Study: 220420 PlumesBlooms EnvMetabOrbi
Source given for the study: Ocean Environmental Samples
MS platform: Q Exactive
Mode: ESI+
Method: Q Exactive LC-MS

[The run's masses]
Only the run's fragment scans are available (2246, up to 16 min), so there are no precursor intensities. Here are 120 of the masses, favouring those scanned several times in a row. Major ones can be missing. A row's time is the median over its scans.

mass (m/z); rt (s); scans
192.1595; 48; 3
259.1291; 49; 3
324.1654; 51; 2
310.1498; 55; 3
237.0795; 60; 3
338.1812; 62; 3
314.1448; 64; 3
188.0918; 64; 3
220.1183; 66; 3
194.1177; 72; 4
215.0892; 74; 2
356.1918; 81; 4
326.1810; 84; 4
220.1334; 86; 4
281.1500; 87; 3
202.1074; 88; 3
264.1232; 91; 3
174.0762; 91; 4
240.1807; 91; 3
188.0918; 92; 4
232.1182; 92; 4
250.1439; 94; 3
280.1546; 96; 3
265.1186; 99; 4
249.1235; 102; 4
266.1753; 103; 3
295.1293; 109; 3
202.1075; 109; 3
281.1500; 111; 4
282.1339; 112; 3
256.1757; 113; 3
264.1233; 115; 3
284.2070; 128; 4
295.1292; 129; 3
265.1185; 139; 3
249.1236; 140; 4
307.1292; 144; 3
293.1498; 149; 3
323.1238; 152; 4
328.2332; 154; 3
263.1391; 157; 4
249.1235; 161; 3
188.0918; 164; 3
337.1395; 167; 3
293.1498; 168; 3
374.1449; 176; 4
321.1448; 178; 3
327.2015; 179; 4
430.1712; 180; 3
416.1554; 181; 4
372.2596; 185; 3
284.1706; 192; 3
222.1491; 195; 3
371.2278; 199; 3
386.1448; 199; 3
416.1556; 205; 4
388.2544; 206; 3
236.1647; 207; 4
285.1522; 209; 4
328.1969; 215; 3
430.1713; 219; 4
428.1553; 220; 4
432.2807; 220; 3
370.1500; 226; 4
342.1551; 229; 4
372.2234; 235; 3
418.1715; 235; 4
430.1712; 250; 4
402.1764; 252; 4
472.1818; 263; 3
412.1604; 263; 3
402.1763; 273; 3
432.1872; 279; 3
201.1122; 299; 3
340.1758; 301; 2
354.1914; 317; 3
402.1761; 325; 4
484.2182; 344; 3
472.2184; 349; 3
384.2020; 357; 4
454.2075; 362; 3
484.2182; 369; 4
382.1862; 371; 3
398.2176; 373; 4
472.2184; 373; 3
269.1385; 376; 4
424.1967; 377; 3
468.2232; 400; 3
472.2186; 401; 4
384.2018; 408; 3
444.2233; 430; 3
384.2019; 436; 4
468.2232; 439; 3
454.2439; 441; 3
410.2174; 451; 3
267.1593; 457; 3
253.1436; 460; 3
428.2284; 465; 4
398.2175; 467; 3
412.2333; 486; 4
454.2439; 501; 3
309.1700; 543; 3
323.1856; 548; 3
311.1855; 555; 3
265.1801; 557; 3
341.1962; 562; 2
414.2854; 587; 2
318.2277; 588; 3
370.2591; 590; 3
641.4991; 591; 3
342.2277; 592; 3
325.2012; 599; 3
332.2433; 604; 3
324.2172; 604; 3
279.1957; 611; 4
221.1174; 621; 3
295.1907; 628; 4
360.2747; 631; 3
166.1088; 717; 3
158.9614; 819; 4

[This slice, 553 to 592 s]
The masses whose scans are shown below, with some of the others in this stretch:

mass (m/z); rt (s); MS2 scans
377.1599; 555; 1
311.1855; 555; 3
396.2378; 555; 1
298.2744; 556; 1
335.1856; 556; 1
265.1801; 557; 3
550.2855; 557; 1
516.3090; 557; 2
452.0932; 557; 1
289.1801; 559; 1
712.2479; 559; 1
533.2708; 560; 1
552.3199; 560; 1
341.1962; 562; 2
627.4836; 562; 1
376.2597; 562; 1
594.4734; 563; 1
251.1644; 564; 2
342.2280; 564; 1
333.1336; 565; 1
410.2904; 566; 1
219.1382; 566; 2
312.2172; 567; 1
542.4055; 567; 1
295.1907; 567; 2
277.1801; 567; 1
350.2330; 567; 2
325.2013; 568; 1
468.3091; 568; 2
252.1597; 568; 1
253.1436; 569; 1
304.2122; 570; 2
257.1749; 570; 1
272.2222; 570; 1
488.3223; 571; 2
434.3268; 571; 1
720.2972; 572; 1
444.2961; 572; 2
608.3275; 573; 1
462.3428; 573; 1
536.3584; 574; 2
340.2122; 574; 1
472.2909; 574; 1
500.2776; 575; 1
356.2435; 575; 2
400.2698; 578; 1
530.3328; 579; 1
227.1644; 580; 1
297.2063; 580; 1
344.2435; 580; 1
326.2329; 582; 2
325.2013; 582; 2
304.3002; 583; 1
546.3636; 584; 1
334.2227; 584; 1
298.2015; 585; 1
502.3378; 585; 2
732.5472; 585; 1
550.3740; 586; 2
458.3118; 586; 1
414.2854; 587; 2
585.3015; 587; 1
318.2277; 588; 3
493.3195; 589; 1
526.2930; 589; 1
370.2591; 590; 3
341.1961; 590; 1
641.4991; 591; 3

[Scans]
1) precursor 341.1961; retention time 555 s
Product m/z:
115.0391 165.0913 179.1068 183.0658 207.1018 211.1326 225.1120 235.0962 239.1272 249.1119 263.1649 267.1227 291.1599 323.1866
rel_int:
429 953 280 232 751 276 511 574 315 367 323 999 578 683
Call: Fragments: 323.1866 C18H27O5+, 267.1227 C14H19O5+, 207.1018 C12H15O3+, 165.0913 C10H13O2+. Ion formula C18H29O6+; adduct and structure open.

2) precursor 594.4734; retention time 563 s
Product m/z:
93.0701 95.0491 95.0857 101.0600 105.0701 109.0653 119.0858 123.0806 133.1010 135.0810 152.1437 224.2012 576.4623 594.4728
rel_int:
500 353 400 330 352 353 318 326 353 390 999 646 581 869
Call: Peaks explained: 576.4623 C35H62NO5+, 224.2012 C14H26NO+, 152.1437 C10H18N+, 135.0810 C9H11O+, 95.0857 C7H11+, 93.0701 C7H9+. Ion formula probably C35H64NO6+.

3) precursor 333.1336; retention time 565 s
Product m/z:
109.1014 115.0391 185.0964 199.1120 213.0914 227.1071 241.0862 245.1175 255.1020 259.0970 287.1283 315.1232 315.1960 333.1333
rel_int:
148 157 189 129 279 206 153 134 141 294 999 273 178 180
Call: Fragments: 287.1283 C17H19O4+, 259.0970 C15H15O4+. C18H21O6+; most likely C18H20O6 as [M+H]+. No structure assigned.

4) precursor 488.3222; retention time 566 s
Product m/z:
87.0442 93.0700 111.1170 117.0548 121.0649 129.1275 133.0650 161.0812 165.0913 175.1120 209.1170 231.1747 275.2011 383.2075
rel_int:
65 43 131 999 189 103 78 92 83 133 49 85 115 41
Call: C25H46NO8+; most likely C25H42O8 as [M+NH4]+. No structure assigned.

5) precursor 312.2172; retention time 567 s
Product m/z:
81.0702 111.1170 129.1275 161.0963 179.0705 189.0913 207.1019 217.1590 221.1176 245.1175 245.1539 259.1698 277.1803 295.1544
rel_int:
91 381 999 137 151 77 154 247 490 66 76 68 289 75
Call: Assigned product ions: 277.1803 C17H25O3+, 217.1590 C15H21O+, 161.0963 C11H13O+, 129.1275 C8H17O+, 111.1170 C8H15+, 81.0702 C6H9+. C17H30NO4+; most likely C17H26O4 as [M+NH4]+. No structure assigned.

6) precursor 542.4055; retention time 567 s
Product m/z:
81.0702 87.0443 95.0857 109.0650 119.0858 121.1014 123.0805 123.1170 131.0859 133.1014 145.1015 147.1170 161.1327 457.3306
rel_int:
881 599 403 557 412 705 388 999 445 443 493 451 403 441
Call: Assigned ions: 145.1015 C11H13+, 123.1170 C9H15+, 121.1014 C9H13+, 109.0650 C7H9O+, 87.0443 C4H7O2+, 81.0702 C6H9+. C30H56NO7+; most likely C30H52O7 as [M+NH4]+. No structure assigned.
Ranked candidates for C30H52O7 [M+NH4]+:
  Cubensic acid, CCC(C)CC(C=C(C)C(O)C(C)C=CC(O)C(C)C=CC(O)C(C)C=C(C)C(O)C(C)C(=O)O)CO, p=13%
  not listed, p=87%

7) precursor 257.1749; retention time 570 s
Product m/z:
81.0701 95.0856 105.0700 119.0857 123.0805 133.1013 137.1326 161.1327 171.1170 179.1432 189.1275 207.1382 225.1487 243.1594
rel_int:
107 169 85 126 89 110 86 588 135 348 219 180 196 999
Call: Assigned ions: 243.1594 C13H23O4+, 179.1432 C12H19O+, 161.1327 C12H17+. Ion formula C14H25O4+; adduct and structure open.

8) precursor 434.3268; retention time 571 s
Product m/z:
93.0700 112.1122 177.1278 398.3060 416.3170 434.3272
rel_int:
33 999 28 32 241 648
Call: Peaks explained: 416.3170 C26H42NO3+, 112.1122 C7H14N+. Ion formula C26H44NO4+; adduct and structure open. Likely class: Steroids and steroid derivatives.

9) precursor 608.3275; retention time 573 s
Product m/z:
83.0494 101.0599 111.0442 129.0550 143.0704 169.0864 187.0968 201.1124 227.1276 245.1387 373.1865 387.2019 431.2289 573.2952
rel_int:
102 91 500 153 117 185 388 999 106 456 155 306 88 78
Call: C28H50NO13+; most likely C28H46O13 as [M+NH4]+. No structure assigned.

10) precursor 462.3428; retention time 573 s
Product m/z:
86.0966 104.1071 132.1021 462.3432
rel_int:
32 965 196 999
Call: Ion formula C24H48NO7+; adduct and structure open.

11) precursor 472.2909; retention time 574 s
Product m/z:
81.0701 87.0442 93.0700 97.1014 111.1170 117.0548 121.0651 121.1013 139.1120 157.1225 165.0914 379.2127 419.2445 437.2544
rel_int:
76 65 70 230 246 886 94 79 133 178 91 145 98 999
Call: Assigned ions: 437.2544 C24H37O7+, 117.0548 C5H9O3+. C24H42NO8+; most likely C24H38O8 as [M+NH4]+. No structure assigned.

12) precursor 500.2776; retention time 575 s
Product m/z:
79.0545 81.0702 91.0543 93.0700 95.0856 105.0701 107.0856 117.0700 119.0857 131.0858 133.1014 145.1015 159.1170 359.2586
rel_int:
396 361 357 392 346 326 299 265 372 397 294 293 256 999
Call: LPE 20:5, C25H42NO7P, [M+H]+; lysophosphatidylethanolamine by its class-specific fragments.

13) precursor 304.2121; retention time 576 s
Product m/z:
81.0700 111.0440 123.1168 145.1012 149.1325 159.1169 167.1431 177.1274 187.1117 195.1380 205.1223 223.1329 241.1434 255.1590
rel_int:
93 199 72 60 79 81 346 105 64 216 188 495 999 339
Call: Fragment formulas: 255.1590 C14H23O4+, 241.1434 C13H21O4+, 223.1329 C13H19O3+, 195.1380 C12H19O2+, 167.1431 C11H19O+, 111.0440 C6H7O2+. Ion formula C15H30NO5+; adduct and structure open.

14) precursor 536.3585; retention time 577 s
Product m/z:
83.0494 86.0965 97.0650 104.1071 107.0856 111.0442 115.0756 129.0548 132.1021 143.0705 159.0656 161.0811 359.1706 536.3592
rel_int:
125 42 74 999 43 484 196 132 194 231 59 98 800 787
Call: Fragment formulas: 143.0705 C7H11O3+, 111.0442 C6H7O2+, 104.1071 C5H14NO+. [M+H]+ of C30H49NO7; probably LDGCC 20:5, CCC=CCC=CCC=CCC=CCC=CCCCC(=O)OCC(O)COC(OCC[N+](C)(C)C)C(=O)[O-] or a near isomer.
Ranked candidates for C30H49NO7 [M+H]+:
  LDGCC 20:5, CCC=CCC=CCC=CCC=CCC=CCCCC(=O)OCC(O)COC(OCC[N+](C)(C)C)C(=O)[O-], p=22%
  not listed, p=78%

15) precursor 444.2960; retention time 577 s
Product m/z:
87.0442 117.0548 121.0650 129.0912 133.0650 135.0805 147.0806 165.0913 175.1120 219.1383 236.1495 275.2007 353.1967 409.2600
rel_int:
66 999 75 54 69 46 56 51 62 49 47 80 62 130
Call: Peaks explained: 409.2600 C23H37O6+, 133.0650 C9H9O+, 121.0650 C8H9O+, 117.0548 C5H9O3+. C23H42NO7+; most likely C23H38O7 as [M+NH4]+. No structure assigned.

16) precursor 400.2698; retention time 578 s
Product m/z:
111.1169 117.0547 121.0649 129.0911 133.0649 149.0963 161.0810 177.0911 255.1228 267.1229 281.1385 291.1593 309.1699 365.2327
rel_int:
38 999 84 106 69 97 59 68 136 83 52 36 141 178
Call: Fragment formulas: 365.2327 C21H33O5+, 255.1228 C13H19O5+, 129.0911 C7H13O2+, 117.0547 C5H9O3+. C21H38NO6+; most likely C21H34O6 as [M+NH4]+. No structure assigned.

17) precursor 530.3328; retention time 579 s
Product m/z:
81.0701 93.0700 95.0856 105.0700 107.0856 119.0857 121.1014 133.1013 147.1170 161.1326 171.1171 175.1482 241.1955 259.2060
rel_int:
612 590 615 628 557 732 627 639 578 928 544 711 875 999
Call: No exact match. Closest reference: a known compound, C=C1C(OC2OC(CO)C(O)C(O)C2O)CC2C(C)(C)C(O)CCC2(C)C1CCC(C)=CCO ([M+NH4]+ 502.3374), shifted by +27.9949 (+CO). Ion C27H48NO9+, neutral C27H44O9. The link is tentative.

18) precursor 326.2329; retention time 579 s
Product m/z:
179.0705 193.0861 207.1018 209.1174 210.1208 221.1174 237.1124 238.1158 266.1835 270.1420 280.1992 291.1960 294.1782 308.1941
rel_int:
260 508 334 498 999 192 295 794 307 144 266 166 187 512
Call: Mass differences fit H2O + NH3 to 291.1960. Peaks explained: 291.1960 C18H27O3+, 209.1174 C12H17O3+, 179.0705 C10H11O3+. C18H32NO4+; most likely C18H28O4 as [M+NH4]+. No structure assigned. Some main peaks are unassigned, so the spectrum may be mixed.

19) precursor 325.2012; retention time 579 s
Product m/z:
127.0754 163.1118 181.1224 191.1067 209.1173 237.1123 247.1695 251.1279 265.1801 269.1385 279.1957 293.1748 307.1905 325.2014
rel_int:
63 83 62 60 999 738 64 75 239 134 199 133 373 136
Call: Assigned product ions: 237.1123 C13H17O4+, 209.1173 C12H17O3+. Ion formula C18H29O5+; adduct and structure open.

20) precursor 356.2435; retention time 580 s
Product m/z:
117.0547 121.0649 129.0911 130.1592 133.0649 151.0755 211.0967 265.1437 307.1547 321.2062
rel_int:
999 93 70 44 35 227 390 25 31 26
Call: Fragment formulas: 211.0967 C11H15O4+, 151.0755 C9H11O2+, 117.0547 C5H9O3+. C19H34NO5+; most likely C19H30O5 as [M+NH4]+. No structure assigned.

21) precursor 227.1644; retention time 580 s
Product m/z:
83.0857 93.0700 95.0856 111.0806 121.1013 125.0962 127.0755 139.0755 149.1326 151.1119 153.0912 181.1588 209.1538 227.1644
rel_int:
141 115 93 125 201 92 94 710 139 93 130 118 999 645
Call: Fragment formulas: 209.1538 C13H21O2+, 153.0912 C9H13O2+, 149.1326 C11H17+, 139.0755 C8H11O2+, 121.1013 C9H13+, 83.0857 C6H11+. Ion formula C13H23O3+; adduct and structure open.

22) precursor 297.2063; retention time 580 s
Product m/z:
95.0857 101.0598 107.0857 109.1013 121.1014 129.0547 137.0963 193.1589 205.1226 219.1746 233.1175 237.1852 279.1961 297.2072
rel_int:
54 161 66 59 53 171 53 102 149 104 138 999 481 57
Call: Fragments: 279.1961 C17H27O3+, 237.1852 C15H25O2+. Ion formula probably C17H29O4+.

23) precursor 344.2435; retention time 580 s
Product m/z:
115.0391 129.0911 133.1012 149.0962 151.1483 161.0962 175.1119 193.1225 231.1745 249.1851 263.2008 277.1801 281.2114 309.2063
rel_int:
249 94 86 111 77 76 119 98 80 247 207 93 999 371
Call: Fragment formulas: 309.2063 C18H29O4+, 281.2114 C17H29O3+, 249.1851 C16H25O2+, 115.0391 C5H7O3+. Ion formula C18H34NO5+; adduct and structure open.

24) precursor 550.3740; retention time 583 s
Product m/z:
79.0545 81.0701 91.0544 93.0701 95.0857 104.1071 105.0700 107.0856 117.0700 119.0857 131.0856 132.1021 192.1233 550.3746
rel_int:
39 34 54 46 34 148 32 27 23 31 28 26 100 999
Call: Assigned product ions: 192.1233 C8H18NO4+, 104.1071 C5H14NO+, 93.0701 C7H9+, 91.0544 C7H7+. Ion formula probably C31H52NO7+.

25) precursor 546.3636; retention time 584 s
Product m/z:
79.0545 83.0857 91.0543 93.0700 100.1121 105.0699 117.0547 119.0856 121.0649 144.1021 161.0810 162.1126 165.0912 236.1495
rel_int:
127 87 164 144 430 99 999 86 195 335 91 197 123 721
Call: Peaks explained: 236.1495 C10H22NO5+, 162.1126 C7H16NO3+, 117.0547 C5H9O3+. Ion formula C28H52NO9+; adduct and structure open.

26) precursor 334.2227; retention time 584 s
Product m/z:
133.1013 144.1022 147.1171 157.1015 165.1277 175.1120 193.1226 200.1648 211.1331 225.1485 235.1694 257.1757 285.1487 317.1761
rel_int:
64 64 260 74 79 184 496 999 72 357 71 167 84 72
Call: Peaks explained: 225.1485 C13H21O3+, 200.1648 C11H22NO2+, 147.1171 C11H15+. Ion formula C16H32NO6+; adduct and structure open.

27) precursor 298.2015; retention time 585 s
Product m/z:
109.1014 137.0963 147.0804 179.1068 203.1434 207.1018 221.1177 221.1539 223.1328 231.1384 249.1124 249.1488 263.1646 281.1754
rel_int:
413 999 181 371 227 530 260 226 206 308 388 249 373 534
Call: Assigned ions: 281.1754 C16H25O4+, 137.0963 C9H13O+, 109.1014 C8H13+. C16H28NO4+; most likely C16H24O4 as [M+NH4]+. No structure assigned.

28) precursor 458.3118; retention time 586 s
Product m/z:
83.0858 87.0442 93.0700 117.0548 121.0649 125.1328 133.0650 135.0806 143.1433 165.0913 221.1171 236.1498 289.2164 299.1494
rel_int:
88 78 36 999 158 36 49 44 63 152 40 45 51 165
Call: Assigned ions: 299.1494 C15H23O6+, 121.0649 C8H9O+, 117.0548 C5H9O3+. C24H44NO7+; most likely C24H40O7 as [M+NH4]+. No structure assigned.

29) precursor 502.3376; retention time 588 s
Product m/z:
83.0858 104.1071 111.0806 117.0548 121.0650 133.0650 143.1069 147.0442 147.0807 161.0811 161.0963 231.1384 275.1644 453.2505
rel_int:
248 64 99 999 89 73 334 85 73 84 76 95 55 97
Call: Fragments: 143.1069 C8H15O2+, 117.0548 C5H9O3+, 83.0858 C6H11+. C26H48NO8+; most likely C26H44O8 as [M+NH4]+. No structure assigned.

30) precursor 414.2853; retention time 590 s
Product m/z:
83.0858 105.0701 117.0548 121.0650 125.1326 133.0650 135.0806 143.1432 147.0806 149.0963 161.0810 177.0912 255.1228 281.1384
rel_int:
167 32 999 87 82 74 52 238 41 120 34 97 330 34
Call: Fragments: 255.1228 C13H19O5+, 143.1432 C9H19O+, 117.0548 C5H9O3+. C22H40NO6+; most likely C22H36O6 as [M+NH4]+. No structure assigned.

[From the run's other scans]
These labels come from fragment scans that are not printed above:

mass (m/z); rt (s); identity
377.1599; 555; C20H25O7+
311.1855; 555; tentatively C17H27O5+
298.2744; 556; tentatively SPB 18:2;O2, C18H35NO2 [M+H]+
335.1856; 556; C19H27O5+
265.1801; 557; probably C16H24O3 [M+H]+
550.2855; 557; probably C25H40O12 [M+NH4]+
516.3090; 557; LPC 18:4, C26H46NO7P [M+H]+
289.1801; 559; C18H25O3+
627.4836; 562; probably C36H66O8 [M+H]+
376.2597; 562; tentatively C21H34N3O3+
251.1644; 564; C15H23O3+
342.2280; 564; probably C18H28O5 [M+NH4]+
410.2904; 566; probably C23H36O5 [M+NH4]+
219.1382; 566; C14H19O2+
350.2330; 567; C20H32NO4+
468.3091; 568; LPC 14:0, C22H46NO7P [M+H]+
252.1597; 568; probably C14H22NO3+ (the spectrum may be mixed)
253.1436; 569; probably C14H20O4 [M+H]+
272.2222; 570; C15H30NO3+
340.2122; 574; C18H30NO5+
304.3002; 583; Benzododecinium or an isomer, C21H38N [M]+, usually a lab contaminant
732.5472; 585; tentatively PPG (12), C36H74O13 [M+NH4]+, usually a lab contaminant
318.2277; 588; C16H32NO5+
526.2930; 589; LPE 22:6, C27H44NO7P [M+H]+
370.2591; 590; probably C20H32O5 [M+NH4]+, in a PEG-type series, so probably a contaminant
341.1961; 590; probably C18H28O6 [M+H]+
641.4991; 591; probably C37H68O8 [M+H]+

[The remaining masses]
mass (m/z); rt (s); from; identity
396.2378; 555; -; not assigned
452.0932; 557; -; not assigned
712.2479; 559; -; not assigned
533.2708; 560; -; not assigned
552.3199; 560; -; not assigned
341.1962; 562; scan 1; C18H29O6+
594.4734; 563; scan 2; tentatively C35H64NO6+
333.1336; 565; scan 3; probably C18H20O6 [M+H]+
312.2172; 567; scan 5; probably C17H26O4 [M+NH4]+, in a PEG-type series, so probably a contaminant
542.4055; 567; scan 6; probably C30H52O7 [M+NH4]+
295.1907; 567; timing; probably [M+H]+ of the molecule that gives 312.2172 (C17H26O4), in a PEG-type series, so probably a contaminant
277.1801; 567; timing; probably [M+H-H2O]+ of the molecule that gives 312.2172 (C17H26O4), in a PEG-type series, so probably a contaminant
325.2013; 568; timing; probably [M+H]+ of the molecule that gives 342.2280 (C18H28O5)
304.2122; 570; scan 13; C15H30NO5+
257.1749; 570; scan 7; C14H25O4+
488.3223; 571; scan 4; probably C25H42O8 [M+NH4]+, in a PEG-type series, so probably a contaminant
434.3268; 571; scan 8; C26H44NO4+
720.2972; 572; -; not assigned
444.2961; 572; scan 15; probably C23H38O7 [M+NH4]+, in a PEG-type series, so probably a contaminant
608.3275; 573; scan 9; probably C28H46O13 [M+NH4]+
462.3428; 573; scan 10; C24H48NO7+
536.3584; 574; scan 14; likely LDGCC 20:5 or an isomer, C30H49NO7 [M+H]+
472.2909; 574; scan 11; probably C24H38O8 [M+NH4]+
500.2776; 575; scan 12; LPE 20:5, C25H42NO7P [M+H]+
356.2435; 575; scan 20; probably C19H30O5 [M+NH4]+, in a PEG-type series, so probably a contaminant
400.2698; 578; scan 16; probably C21H34O6 [M+NH4]+, in a PEG-type series, so probably a contaminant
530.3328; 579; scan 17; probably C27H44O9 [M+NH4]+
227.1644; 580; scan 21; C13H23O3+
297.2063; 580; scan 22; tentatively C17H29O4+
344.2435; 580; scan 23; C18H34NO5+
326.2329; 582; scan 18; probably C18H28O4 [M+NH4]+ (the spectrum may be mixed), in a PEG-type series, so probably a contaminant
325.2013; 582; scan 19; C18H29O5+
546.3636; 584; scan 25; C28H52NO9+, in a PEG-type series, so probably a contaminant
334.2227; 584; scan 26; C16H32NO6+
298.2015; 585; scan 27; probably C16H24O4 [M+NH4]+
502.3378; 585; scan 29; probably C26H44O8 [M+NH4]+, in a PEG-type series, so probably a contaminant
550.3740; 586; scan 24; tentatively C31H52NO7+
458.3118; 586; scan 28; probably C24H40O7 [M+NH4]+, in a PEG-type series, so probably a contaminant
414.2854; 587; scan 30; probably C22H36O6 [M+NH4]+, in a PEG-type series, so probably a contaminant
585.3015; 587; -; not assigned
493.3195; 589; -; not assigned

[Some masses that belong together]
- At 564 s, 2 masses probably come from one molecule, C18H28O5: 342.2280 [M+NH4]+ and 325.2013 [M+H]+.
- At 567 s, 3 masses probably come from one molecule, C17H26O4, in a PEG-type series, so probably a contaminant: 312.2172 [M+NH4]+, 295.1907 [M+H]+ and 277.1801 [M+H-H2O]+.